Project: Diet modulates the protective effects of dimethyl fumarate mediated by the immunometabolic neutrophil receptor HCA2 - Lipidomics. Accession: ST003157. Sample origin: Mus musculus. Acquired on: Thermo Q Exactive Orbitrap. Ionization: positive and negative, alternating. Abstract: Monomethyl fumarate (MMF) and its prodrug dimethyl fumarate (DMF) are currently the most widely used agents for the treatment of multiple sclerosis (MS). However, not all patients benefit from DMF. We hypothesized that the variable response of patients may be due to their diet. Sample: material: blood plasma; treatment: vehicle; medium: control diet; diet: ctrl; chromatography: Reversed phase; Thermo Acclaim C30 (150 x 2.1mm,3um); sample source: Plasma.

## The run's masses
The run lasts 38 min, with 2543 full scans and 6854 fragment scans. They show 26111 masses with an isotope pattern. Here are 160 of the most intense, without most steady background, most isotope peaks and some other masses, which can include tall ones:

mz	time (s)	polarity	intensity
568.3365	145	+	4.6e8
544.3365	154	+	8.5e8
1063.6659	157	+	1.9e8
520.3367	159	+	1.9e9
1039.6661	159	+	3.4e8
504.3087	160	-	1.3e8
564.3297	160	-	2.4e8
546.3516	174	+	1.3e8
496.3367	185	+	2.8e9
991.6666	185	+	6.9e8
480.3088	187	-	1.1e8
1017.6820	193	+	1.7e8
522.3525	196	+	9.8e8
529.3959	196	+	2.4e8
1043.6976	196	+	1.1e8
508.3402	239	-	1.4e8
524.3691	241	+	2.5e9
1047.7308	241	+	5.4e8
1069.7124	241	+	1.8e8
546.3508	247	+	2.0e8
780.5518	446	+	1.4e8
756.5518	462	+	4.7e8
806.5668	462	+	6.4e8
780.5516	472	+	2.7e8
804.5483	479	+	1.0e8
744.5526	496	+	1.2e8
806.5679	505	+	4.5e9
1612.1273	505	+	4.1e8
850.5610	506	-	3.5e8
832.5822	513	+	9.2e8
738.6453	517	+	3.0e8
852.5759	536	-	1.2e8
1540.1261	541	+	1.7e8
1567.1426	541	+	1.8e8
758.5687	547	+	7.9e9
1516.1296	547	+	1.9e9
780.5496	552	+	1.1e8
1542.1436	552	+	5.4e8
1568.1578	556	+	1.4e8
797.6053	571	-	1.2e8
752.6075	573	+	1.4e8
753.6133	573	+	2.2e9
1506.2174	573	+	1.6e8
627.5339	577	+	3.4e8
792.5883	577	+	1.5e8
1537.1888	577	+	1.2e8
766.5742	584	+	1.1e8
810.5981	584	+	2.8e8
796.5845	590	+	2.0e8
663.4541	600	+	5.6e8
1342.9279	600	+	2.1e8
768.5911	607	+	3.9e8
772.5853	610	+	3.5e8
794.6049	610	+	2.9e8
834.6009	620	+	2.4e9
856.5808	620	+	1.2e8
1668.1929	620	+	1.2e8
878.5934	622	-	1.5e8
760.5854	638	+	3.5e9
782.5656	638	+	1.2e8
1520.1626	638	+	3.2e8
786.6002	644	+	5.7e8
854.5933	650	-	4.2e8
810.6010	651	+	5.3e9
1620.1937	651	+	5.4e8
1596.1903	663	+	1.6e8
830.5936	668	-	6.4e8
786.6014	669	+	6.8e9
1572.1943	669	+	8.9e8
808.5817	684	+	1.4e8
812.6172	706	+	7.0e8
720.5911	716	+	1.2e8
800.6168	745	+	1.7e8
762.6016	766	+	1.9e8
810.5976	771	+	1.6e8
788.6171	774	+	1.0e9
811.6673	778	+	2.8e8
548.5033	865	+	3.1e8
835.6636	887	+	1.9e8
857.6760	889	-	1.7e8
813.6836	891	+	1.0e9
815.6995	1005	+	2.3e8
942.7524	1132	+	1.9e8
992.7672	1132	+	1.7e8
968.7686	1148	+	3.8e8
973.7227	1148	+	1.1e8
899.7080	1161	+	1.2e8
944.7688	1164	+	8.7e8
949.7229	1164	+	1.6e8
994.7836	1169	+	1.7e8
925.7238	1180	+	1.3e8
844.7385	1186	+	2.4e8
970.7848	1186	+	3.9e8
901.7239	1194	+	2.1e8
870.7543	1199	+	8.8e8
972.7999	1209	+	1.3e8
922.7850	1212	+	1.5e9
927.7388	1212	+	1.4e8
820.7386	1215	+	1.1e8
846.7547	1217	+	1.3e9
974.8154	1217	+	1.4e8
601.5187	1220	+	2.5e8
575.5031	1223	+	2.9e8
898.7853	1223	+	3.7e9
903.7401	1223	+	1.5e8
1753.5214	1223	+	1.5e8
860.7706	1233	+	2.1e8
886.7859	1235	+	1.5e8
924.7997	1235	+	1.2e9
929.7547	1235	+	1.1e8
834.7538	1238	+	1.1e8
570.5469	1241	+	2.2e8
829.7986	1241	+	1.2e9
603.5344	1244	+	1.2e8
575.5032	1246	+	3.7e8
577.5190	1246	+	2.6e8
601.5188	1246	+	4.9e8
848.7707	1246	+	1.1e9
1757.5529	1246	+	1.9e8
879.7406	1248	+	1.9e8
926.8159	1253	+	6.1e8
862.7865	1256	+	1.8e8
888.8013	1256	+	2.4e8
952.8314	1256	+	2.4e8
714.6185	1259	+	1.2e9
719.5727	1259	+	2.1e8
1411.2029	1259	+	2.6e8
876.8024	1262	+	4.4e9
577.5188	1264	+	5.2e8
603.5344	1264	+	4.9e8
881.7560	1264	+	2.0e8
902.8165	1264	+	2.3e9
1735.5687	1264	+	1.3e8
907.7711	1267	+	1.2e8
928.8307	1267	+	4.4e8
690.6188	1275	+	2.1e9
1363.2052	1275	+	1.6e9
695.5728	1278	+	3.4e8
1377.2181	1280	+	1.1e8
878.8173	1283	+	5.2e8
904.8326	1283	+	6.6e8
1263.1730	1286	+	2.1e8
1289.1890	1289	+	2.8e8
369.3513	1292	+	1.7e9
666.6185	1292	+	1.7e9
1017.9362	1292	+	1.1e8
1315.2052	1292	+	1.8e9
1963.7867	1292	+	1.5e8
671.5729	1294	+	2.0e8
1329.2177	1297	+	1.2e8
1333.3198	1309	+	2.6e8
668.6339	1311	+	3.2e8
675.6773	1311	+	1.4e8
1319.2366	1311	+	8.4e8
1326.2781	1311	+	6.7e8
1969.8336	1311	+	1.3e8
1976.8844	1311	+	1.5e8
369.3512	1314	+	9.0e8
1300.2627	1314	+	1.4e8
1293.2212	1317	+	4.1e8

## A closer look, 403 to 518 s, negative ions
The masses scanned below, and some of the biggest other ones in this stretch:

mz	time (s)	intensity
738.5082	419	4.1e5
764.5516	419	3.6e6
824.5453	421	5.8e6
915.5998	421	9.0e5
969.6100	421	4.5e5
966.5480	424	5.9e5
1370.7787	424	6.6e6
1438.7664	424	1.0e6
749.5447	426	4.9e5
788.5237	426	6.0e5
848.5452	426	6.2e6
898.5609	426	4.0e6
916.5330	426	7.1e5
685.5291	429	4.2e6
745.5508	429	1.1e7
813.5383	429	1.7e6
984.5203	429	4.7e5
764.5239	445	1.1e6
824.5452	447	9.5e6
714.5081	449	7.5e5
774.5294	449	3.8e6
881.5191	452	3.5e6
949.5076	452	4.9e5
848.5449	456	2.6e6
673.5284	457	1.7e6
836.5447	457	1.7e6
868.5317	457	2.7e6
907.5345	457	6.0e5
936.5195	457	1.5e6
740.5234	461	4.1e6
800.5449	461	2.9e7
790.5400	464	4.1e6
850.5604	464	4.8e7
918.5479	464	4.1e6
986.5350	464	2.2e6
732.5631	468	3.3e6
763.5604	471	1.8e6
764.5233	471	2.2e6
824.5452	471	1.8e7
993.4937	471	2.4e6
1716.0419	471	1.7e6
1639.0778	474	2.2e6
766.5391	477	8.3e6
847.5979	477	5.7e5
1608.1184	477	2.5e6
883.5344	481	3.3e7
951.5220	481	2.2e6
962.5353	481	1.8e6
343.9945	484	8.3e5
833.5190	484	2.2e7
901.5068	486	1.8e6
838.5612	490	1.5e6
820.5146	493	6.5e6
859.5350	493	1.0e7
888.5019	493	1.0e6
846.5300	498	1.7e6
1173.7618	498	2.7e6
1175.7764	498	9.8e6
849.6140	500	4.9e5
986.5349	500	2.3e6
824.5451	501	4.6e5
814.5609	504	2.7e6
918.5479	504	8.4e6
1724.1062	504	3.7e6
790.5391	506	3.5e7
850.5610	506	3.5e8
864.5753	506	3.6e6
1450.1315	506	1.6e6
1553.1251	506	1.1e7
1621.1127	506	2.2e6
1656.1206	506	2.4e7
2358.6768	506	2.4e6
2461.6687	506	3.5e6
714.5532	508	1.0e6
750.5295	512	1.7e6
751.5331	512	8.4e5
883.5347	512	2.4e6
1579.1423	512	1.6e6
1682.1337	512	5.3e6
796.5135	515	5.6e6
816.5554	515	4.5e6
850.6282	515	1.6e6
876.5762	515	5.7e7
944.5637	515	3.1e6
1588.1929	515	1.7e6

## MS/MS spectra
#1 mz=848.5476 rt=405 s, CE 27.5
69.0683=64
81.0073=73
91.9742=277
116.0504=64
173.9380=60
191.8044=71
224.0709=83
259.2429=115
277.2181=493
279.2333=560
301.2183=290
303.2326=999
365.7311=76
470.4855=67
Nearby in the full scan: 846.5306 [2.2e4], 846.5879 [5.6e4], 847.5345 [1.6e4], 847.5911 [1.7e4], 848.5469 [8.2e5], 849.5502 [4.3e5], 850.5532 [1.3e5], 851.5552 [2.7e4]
Tentative composition C47H79NO10P-. Confidence 0.66.
Peak formulas, by exact mass: 303.2326 C20H31O2- | 301.2183 C20H29O2- | 279.2333 C18H31O2- | 277.2181 C18H29O2- | 259.2429 C19H31- | 116.0504 C8H6N-

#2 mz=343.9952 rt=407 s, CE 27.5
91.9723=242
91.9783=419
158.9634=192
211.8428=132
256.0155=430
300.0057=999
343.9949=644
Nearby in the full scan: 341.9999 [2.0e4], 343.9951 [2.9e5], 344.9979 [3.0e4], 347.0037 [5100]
Neutral losses: CO2 to 300.0057.

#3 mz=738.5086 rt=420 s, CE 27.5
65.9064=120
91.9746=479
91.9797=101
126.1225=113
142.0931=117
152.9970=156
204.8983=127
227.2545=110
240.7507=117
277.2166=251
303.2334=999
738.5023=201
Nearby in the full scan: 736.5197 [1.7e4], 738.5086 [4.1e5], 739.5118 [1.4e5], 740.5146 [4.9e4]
Likely the lipid PE 36:4 (C41H74NO8P, [M-H]-). Confidence 0.72.
Peak formulas, by exact mass: 738.5023 C41H73NO8P- (precursor) | 303.2334 C20H31O2- | 277.2166 C18H29O2- | 152.9970 C3H6O5P-

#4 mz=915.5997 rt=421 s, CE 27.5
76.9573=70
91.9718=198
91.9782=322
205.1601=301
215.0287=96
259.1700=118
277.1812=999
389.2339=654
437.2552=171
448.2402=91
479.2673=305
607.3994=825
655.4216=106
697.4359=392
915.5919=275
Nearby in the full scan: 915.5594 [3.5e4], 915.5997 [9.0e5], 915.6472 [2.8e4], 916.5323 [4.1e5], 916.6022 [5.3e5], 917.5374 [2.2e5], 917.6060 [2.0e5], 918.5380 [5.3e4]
Tentatively CC(C)(C)c1cc(CCC(=O)OCC(CO)(COC(=O)CCc2cc(C(C)(C)C)c(O)c(C(C)(C)C)c2)COC(=O)CCc2cc(C(C)(C)C)c(O)c(C(C)(C)C)c2)cc(C(C)(C)C)c1O or a related isomer (C56H84O10, [M-H]-). Confidence 0.53. Class: Benzene and substituted derivatives.
Chance of each structure for C56H84O10 [M-H]-: CC(C)(C)c1cc(CCC(=O)OCC(CO)(COC(=O)CCc2cc(C(C)(C)C)c(O)c(C(C)(C)C)c2)COC(=O)CCc2cc(C(C)(C)C)c(O)c(C(C)(C)C)c2)cc(C(C)(C)C)c1O: 0.36 | not listed: 0.64
Peak formulas, by exact mass: 915.5919 C56H83O10- (precursor) | 697.4359 C41H61O9- | 655.4216 C39H59O8- | 607.3994 C38H55O6- | 479.2673 C26H39O8- | 437.2552 C24H37O7- | 389.2339 C23H33O5- | 277.1812 C17H25O3- | 259.1700 C17H23O2- | 205.1601 C14H21O-

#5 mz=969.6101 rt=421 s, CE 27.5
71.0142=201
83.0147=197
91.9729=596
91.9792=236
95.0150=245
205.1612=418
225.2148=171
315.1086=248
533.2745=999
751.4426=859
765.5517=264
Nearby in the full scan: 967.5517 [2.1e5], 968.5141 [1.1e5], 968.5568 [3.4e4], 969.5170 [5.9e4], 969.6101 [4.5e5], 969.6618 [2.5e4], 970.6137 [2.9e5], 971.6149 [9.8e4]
Low-mass fragments fit 95.0150 C5H3O2-, 83.0147 C4H3O2-, 71.0142 C3H3O2-.

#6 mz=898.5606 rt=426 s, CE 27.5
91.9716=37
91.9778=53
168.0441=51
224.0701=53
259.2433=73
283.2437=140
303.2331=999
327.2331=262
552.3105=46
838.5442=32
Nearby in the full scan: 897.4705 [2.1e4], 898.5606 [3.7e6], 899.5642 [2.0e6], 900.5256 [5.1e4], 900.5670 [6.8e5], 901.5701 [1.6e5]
Lipid: PC 20:4_22:6 (C50H80NO8P, [M+HCOO]-). Double-bond positions are not determined.
Peak formulas, by exact mass: 552.3105 C29H47NO7P- | 303.2331 C20H31O2- | 283.2437 C21H31- | 259.2433 C19H31- | 224.0701 C7H15NO5P- | 168.0441 C4H11NO4P-

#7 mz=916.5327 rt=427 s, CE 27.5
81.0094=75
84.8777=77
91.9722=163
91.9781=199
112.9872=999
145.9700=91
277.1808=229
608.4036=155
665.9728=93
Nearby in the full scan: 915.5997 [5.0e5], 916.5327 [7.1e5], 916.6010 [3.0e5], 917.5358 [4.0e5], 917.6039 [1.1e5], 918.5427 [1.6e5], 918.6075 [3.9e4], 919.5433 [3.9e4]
The ion is C48H80NNaO12P-. This ion alone may not settle the call. Confidence 0.93.
Peak formulas, by exact mass: 145.9700 CHNNaO6- | 112.9872 C4HO4-

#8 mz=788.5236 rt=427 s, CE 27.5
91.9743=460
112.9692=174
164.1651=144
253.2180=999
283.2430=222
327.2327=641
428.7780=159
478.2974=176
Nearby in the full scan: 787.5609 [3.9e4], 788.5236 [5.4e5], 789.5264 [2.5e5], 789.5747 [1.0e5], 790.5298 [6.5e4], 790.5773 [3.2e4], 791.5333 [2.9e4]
C45H75NO8P-; most likely C45H76NO8P as [M-H]-. No structure assigned. Confidence 0.97.
Peak formulas, by exact mass: 283.2430 C21H31- | 253.2180 C16H29O2-

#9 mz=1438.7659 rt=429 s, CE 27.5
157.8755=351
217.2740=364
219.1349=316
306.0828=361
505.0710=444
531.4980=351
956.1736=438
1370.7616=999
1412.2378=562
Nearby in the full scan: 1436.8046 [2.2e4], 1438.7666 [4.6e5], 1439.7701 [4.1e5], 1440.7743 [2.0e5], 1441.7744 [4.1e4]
The ion is C66H117N3NaO29-. This ion alone may not settle the call.

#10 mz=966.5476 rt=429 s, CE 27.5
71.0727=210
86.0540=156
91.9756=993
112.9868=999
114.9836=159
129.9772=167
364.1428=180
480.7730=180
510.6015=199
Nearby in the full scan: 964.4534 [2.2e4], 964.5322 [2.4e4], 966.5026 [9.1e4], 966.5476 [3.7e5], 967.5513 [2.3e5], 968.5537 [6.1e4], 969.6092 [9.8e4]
Comes out with scan 6, and together they fit one molecule, C50H80NO8P, as [M+HCOO]- there and [M+HCOO+HCOONa]- here. That would make the ion C52H82NNaO12P-.
Peak formulas, by exact mass: 364.1428 C18H22NO7- | 129.9772 CHNNaO5- | 112.9868 C2H2NaO4-

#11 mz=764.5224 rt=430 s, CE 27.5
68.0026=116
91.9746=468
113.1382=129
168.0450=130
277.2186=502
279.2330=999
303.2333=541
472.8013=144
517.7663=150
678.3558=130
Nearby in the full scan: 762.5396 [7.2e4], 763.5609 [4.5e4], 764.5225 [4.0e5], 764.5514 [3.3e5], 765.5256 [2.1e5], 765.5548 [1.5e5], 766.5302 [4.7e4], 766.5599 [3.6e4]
C43H75NO8P-; most likely C43H76NO8P as [M-H]-. No structure assigned. Confidence 0.96. Class: Glycerophospholipids.
Peak formulas, by exact mass: 303.2333 C20H31O2- | 279.2330 C18H31O2- | 277.2186 C18H29O2- | 168.0450 C11H6NO-

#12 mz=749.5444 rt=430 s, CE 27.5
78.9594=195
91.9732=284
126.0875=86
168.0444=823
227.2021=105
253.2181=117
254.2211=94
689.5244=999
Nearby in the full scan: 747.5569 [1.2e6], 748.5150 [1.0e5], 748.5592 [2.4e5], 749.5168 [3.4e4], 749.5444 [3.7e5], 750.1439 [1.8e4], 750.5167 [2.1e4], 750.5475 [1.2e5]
Likely the lipid SM 33:1;O3 (C38H77N2O7P, [M+HCOO]-). Confidence 0.84.
Peak formulas, by exact mass: 689.5244 C37H74N2O7P- (C2H4O2 lost) | 253.2181 C16H29O2- | 227.2021 C14H27O2- | 168.0444 C4H11NO4P- | 78.9594 O3P-

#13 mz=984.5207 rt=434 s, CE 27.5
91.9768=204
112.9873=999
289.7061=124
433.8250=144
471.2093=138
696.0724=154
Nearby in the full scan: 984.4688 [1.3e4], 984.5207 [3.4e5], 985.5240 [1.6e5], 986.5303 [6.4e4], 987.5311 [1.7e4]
Tentatively Nystatin, CC1C=CC=CCCC=CC=CC=CC=CC(OC2OC(C)C(O)C(N)C2O)CC2OC(O)(CC(O)C(O)CCC(O)CC(O)CC(O)CC(=O)OC(C)C(C)C1O)CC(O)C2C(=O)O (C47H75NO17, [M+CH3COO]-). Confidence 0.56.
Chance of each structure for C47H75NO17 [M+CH3COO]-: Nystatin, CC1C=CC=CCCC=CC=CC=CC=CC(OC2OC(C)C(O)C(N)C2O)CC2OC(O)(CC(O)C(O)CCC(O)CC(O)CC(O)CC(=O)OC(C)C(C)C1O)CC(O)C2C(=O)O: 0.56 | not listed: 0.44
Peak formulas, by exact mass: 471.2093 C19H35O13- | 112.9873 C4HO4-

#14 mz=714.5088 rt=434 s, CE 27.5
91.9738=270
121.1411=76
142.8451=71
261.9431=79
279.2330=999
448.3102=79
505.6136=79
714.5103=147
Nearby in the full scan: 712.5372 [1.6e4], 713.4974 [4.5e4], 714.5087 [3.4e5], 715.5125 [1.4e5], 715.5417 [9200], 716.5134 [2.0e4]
Likely the lipid PE 34:2 (C39H74NO8P, [M-H]-). Confidence 0.72.
Peak formulas, by exact mass: 714.5103 C39H73NO8P- (precursor) | 448.3102 C26H42NO5- | 279.2330 C18H31O2-

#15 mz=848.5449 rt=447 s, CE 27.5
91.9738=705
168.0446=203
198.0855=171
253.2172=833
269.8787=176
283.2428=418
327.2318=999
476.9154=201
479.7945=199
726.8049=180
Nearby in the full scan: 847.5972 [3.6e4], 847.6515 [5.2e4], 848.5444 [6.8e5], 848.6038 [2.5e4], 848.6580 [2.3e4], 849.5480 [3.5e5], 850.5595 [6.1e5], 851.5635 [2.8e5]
C47H79NO10P-; most likely C46H78NO8P as [M+HCOO]-. No structure assigned. Confidence 0.96.
Peak formulas, by exact mass: 283.2428 C21H31- | 253.2172 C16H29O2- | 168.0446 C4H11NO4P-

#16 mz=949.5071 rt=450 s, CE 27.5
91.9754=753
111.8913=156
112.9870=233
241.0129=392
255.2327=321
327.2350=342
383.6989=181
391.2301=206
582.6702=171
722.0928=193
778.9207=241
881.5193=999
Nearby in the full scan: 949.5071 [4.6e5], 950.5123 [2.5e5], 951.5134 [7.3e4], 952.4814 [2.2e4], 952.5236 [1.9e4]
A weak lead: PI 38:6, C47H79O13P, [M-H+HCOONa]-. This ion alone may not settle the call. Confidence 0.66.
Peak formulas, by exact mass: 327.2350 C22H31O2- | 255.2327 C16H31O2- | 112.9870 C2H2NaO4-

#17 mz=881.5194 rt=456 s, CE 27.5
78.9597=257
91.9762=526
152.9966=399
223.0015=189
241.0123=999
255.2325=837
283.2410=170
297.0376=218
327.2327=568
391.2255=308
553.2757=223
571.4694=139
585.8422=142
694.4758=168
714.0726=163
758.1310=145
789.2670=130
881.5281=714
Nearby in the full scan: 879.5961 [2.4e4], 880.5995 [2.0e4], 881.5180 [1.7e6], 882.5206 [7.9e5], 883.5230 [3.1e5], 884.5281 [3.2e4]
Appears at about the same time as scan 16, and together they fit one molecule, C47H79O13P, as [M-H+HCOONa]- there and [M-H]- here. [M-H]- of PI 16:0_22:6, C47H79O13P (rule-based lipid annotation).
Peak formulas, by exact mass: 881.5281 C47H78O13P- (precursor) | 694.4758 C43H67O5P-• | 391.2255 C19H36O6P- | 255.2325 C16H31O2- | 241.0123 C6H10O8P- | 223.0015 C6H8O7P- | 152.9966 C3H6O5P- | 78.9597 O3P-

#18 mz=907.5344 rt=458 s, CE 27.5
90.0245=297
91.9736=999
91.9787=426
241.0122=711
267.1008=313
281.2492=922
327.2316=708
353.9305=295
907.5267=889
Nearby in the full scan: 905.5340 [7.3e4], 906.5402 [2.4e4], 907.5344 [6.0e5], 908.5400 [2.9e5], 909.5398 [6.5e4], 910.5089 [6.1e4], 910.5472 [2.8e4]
Level 3: PI 18:1_22:6 | C49H81O13P | [M-H]-.
Peak formulas, by exact mass: 907.5267 C49H80O13P- (precursor) | 281.2492 C18H33O2- | 267.1008 C10H20O6P- | 241.0122 C6H10O8P-

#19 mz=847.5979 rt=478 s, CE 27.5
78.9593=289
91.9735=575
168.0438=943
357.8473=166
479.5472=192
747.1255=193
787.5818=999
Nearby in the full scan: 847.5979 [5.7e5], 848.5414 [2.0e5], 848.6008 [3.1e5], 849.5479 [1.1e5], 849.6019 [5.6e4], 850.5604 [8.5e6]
The ion is C48H84N2O8P-. Confidence 0.90.
Peak formulas, by exact mass: 787.5818 C46H80N2O6P- (C2H4O2 lost) | 168.0438 C4H11NO4P- | 78.9593 O3P-

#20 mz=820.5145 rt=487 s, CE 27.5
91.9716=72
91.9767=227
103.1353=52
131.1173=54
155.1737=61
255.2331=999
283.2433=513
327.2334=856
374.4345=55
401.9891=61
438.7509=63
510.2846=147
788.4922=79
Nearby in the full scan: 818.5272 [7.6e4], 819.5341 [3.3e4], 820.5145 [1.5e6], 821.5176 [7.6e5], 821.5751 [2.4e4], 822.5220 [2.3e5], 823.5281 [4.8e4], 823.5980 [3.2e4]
C45H75NO10P-; most likely C45H76NO10P as [M-H]-. No structure assigned. Confidence 0.75.
Peak formulas, by exact mass: 788.4922 C44H71NO9P- (CH4O lost) | 283.2433 C21H31- | 255.2331 C16H31O2-

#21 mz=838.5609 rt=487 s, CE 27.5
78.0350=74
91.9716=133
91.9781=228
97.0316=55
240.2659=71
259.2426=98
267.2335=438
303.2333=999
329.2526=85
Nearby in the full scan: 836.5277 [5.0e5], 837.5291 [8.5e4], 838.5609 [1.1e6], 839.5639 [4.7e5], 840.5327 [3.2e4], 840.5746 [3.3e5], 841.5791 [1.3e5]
C46H81NO10P-; most likely C45H80NO8P as [M+HCOO]-. No structure assigned. A better scan would help confirm this. Confidence 0.92.
Peak formulas, by exact mass: 303.2333 C20H31O2- | 267.2335 C17H31O2- | 259.2426 C19H31- | 78.0350 C5H4N-

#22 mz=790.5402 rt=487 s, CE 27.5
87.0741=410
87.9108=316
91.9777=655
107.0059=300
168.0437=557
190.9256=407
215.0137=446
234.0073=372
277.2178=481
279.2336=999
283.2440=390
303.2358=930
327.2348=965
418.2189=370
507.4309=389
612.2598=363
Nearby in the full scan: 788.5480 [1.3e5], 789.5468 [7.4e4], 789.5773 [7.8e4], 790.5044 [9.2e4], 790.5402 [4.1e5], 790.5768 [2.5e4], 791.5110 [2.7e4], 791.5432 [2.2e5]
Likely the lipid PE 40:6 (C45H78NO8P, [M-H]-). Confidence 0.71.
Peak formulas, by exact mass: 327.2348 C22H31O2- | 303.2358 C20H31O2- | 283.2440 C21H31- | 279.2336 C18H31O2- | 277.2178 C18H29O2- | 168.0437 C4H11NO4P-

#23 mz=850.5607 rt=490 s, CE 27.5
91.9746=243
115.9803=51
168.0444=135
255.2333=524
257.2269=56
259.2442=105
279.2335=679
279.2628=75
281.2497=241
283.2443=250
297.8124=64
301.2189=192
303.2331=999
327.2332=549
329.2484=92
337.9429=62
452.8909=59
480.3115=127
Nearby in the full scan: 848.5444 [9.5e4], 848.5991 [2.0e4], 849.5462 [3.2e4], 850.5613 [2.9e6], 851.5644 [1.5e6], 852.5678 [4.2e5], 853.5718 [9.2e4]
C47H81NO10P-; most likely C46H80NO8P as [M+HCOO]-. No structure assigned. Confidence 0.92. Class: Glycerophospholipids.
Peak formulas, by exact mass: 329.2484 C22H33O2- | 303.2331 C20H31O2- | 301.2189 C20H29O2- | 283.2443 C21H31- | 281.2497 C18H33O2- | 279.2335 C18H31O2- | 259.2442 C19H31- | 257.2269 C19H29- | 255.2333 C16H31O2- | 168.0444 C4H11NO4P-

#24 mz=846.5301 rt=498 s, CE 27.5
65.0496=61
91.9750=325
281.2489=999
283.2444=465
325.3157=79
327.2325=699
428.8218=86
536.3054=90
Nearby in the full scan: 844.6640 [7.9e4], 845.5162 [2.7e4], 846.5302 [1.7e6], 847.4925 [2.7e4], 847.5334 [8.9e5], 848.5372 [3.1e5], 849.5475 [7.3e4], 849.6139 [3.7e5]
Likely the lipid PC 38:8 (C46H76NO8P, [M+HCOO]-). Confidence 0.79.
Peak formulas, by exact mass: 536.3054 C32H42NO6- | 283.2444 C21H31- | 281.2489 C18H33O2-

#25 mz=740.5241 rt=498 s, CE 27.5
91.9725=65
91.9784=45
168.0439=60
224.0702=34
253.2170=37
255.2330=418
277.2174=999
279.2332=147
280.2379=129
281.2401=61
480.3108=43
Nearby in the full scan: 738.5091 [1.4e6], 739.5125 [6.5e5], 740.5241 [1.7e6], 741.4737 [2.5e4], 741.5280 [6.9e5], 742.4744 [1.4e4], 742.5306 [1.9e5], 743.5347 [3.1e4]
C41H75NO8P-; most likely C41H76NO8P as [M-H]-. No structure assigned. Confidence 0.91.
Chance of each structure for C41H76NO8P [M-H]-: CCC=CCC=CCC=CCCCCCCCC(=O)OCC(COP(=O)(O)OCCN(C)C)OC(=O)CCCCCCCCCCCCCCC: 0.19 | CCC=CCC=CCC=CCCCCCCCC(=O)OC(COC(=O)CCCCCCCCCCCCCCC)COP(=O)(O)OCCN(C)C: 0.18 | not listed: 0.63
Peak formulas, by exact mass: 480.3108 C23H47NO7P- | 279.2332 C18H31O2- | 277.2174 C18H29O2- | 255.2330 C16H31O2- | 168.0439 C4H11NO4P-

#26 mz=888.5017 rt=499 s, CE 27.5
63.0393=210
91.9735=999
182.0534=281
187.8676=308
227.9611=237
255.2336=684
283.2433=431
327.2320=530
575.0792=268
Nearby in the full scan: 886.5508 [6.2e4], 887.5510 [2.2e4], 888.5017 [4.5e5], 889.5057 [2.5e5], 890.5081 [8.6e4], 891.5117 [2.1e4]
Appears at about the same time as scan 20, and the two masses fit one molecule, C45H76NO10P, as [M-H]- there and [M-H+HCOONa]- here. So this ion is probably C46H76NNaO12P-.

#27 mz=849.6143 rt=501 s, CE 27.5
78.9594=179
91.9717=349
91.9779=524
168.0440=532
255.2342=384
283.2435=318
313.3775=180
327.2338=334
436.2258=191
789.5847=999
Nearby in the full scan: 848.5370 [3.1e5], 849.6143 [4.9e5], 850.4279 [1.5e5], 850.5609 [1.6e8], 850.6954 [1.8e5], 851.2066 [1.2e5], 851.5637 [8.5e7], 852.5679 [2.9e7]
A weak lead: SM 42:6;O2, C47H85N2O6P, [M+HCOO]-. A better scan would help confirm this. Confidence 0.67.
Peak formulas, by exact mass: 789.5847 C47H82O7P- (CH4N2O lost) | 436.2258 C23H35NO5P- | 283.2435 C21H31- | 255.2342 C16H31O2- | 168.0440 C4H11NO4P- | 78.9594 O3P-

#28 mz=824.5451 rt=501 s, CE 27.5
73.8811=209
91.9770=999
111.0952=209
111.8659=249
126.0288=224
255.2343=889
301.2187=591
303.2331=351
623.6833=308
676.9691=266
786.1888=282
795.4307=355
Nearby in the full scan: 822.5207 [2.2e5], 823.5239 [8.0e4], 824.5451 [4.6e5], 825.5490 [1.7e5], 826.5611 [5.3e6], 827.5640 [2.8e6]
Tentative composition C45H79NO10P-. Much of the strong signal is not assigned to this ion.

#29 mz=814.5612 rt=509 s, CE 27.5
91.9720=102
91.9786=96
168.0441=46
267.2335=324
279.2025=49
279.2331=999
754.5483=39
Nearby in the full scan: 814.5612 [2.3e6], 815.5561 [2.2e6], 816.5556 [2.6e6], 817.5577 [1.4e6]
PC 17:1_18:2, C43H80NO8P, [M+HCOO]-; phosphatidylcholine by its class-specific fragments. Chain lengths come from the fragments; sn-positions and double-bond positions are open.
Peak formulas, by exact mass: 279.2331 C18H31O2- | 267.2335 C17H31O2- | 168.0441 C4H11NO4P-

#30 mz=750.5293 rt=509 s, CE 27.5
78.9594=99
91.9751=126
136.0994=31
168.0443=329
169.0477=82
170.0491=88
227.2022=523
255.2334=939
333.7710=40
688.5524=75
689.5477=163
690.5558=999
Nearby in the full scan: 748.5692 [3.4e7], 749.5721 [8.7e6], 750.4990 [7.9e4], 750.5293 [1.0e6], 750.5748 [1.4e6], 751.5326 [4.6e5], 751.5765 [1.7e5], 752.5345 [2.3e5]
The ion is C39H77NO10P-. Confidence 0.99. The spectrum may be mixed.
Peak formulas, by exact mass: 255.2334 C16H31O2- | 227.2022 C14H27O2- | 168.0443 C4H11NO4P- | 78.9594 O3P-

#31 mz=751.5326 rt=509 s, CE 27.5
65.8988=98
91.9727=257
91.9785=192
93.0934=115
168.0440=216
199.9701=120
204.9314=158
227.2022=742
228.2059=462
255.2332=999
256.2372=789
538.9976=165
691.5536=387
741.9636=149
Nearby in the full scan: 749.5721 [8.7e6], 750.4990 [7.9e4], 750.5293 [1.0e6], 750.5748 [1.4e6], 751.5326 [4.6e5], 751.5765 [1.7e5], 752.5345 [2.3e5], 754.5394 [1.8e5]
The ion is C39H77NO10P-. The selected precursor is its M+1 isotope peak.

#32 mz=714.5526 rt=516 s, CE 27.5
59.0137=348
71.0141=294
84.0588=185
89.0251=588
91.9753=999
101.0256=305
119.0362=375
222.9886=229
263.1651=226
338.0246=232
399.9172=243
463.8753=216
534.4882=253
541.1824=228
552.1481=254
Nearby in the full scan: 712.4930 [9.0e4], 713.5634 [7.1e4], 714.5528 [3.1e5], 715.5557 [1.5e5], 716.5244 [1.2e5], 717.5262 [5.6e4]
Likely the lipid HexCer 34:1;O3 (C40H77NO9, [M-H]-). Confidence 0.71.
Peak formulas, by exact mass: 534.4882 C34H64NO3- | 263.1651 C16H23O3- | 119.0362 C4H7O4- | 101.0256 C4H5O3- | 89.0251 C3H5O3- | 71.0141 C3H3O2- | 59.0137 C2H3O2-

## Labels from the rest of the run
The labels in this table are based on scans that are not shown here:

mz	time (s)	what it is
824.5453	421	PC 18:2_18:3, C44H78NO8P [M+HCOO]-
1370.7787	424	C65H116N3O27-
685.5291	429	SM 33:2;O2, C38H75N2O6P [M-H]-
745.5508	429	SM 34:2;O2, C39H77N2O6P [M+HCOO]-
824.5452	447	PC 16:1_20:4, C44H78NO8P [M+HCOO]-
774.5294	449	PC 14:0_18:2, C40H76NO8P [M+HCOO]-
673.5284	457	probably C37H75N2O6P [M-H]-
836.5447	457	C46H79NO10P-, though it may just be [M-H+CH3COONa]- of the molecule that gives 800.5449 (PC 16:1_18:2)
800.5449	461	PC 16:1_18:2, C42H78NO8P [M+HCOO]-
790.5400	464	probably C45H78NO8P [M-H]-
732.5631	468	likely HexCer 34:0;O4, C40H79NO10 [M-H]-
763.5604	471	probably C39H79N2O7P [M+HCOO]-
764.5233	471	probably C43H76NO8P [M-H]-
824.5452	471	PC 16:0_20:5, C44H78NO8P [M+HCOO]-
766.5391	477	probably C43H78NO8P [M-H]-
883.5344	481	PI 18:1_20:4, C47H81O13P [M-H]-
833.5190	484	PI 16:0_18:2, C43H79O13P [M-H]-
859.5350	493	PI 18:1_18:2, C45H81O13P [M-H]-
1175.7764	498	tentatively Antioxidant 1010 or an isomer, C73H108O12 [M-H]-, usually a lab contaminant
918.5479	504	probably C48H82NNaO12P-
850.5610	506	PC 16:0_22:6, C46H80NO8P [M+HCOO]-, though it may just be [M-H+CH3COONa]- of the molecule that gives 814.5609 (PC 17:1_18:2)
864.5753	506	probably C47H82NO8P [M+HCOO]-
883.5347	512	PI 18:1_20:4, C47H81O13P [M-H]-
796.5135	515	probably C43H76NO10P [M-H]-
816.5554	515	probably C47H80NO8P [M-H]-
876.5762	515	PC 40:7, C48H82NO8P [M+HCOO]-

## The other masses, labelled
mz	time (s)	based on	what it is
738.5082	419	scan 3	likely PE 36:4, C41H74NO8P [M-H]-
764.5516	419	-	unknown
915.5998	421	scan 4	tentatively CC(C)(C)c1cc(CCC(=O)OCC(CO)(COC(=O)CCc2cc(C(C)(C)C)c(O)c(C(C)(C)C)c2)COC(=O)CCc2cc(C(C)(C)C)c(O)c(C(C)(C)C)c2)cc(C(C)(C)C)c1O or an isomer, C56H84O10 [M-H]-, usually a lab contaminant
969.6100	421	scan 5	unknown
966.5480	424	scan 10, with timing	probably [M+HCOO+HCOONa]- of the molecule that gives 898.5609 (PC 20:4_22:6)
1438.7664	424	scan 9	probably C66H117N3NaO29-
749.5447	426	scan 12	likely SM 33:1;O3, C38H77N2O7P [M+HCOO]-
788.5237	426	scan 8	probably C45H76NO8P [M-H]-
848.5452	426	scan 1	tentatively C47H79NO10P-
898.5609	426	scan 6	PC 20:4_22:6, C50H80NO8P [M+HCOO]-
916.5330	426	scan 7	probably C48H80NNaO12P-
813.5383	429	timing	probably [M+HCOO+HCOONa]- of the molecule that gives 745.5508 (SM 34:2;O2)
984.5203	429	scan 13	tentatively Nystatin, C47H75NO17 [M+CH3COO]-
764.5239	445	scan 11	probably C43H76NO8P [M-H]-
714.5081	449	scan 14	likely PE 34:2, C39H74NO8P [M-H]-
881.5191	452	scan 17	PI 16:0_22:6, C47H79O13P [M-H]-
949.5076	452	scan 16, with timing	probably [M-H+HCOONa]- of the molecule that gives 881.5191 (PI 16:0_22:6)
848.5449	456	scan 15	probably C46H78NO8P [M+HCOO]-
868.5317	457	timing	probably [M+HCOO+HCOONa]- of the molecule that gives 800.5449 (PC 16:1_18:2)
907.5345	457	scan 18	PI 18:1_22:6, C49H81O13P [M-H]-
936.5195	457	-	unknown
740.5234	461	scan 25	probably C41H76NO8P [M-H]-
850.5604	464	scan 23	probably C46H80NO8P [M+HCOO]-
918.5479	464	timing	probably [M+HCOO+HCOONa]- of the molecule that gives 850.5604 (C46H80NO8P)
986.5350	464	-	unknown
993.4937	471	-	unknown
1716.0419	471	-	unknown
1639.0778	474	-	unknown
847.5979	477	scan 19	C48H84N2O8P-
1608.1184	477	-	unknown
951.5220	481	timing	probably [M-H+HCOONa]- of the molecule that gives 883.5344 (PI 18:1_20:4)
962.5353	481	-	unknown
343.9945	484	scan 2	unknown
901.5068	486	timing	probably [M-H+HCOONa]- of the molecule that gives 833.5190 (PI 16:0_18:2)
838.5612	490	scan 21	probably C45H80NO8P [M+HCOO]-
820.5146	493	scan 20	probably C45H76NO10P [M-H]-
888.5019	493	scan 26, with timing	probably [M-H+HCOONa]- of the molecule that gives 820.5146 (C45H76NO10P)
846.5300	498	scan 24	likely PC 38:8, C46H76NO8P [M+HCOO]-
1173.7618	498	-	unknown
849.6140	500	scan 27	tentatively SM 42:6;O2, C47H85N2O6P [M+HCOO]-
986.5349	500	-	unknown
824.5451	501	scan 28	tentatively C45H79NO10P- (the spectrum may be mixed)
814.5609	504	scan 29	PC 17:1_18:2, C43H80NO8P [M+HCOO]-
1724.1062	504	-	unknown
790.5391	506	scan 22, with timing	likely PE 40:6, C45H78NO8P [M-H]-, though it may just be [M+Na-2H]- of the molecule that gives 814.5609 (PC 17:1_18:2)
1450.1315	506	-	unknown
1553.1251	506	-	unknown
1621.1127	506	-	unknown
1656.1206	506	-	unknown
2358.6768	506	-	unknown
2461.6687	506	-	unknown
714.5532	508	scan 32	likely HexCer 34:1;O3, C40H77NO9 [M-H]-
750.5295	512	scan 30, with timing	C39H77NO10P- (the spectrum may be mixed), though it may just be [M+Cl]- of the molecule that gives 714.5532 (likely HexCer 34:1;O3)
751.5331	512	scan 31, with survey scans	probably an isotope peak of 750.5295
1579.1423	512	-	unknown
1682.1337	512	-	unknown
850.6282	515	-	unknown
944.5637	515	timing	probably [M+HCOO+HCOONa]- of the molecule that gives 876.5762 (PC 40:7)
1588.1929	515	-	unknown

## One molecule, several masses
- At 426 s, 2 masses probably come from one molecule, PC 20:4_22:6 (C50H80NO8P): 898.5609 [M+HCOO]- and 966.5480 [M+HCOO+HCOONa]-.
- At 429 s, 2 masses probably come from one molecule, SM 34:2;O2 (C39H77N2O6P): 745.5508 [M+HCOO]- and 813.5383 [M+HCOO+HCOONa]-.
- At 452 s, 2 masses probably come from one molecule, PI 16:0_22:6 (C47H79O13P): 881.5191 [M-H]- and 949.5076 [M-H+HCOONa]-.
- At 461 s, 2 masses probably come from one molecule, PC 16:1_18:2 (C42H78NO8P): 800.5449 [M+HCOO]- and 868.5317 [M+HCOO+HCOONa]-.
- At 464 s, 2 masses probably come from one molecule, C46H80NO8P: 850.5604 [M+HCOO]- and 918.5479 [M+HCOO+HCOONa]-.
- At 481 s, 2 masses probably come from one molecule, PI 18:1_20:4 (C47H81O13P): 883.5344 [M-H]- and 951.5220 [M-H+HCOONa]-.
- At 484 s, 2 masses probably come from one molecule, PI 16:0_18:2 (C43H79O13P): 833.5190 [M-H]- and 901.5068 [M-H+HCOONa]-.
- At 493 s, 2 masses probably come from one molecule, C45H76NO10P: 820.5146 [M-H]- and 888.5019 [M-H+HCOONa]-.
- At 515 s, 2 masses probably come from one molecule, PC 40:7 (C48H82NO8P): 876.5762 [M+HCOO]- and 944.5637 [M+HCOO+HCOONa]-.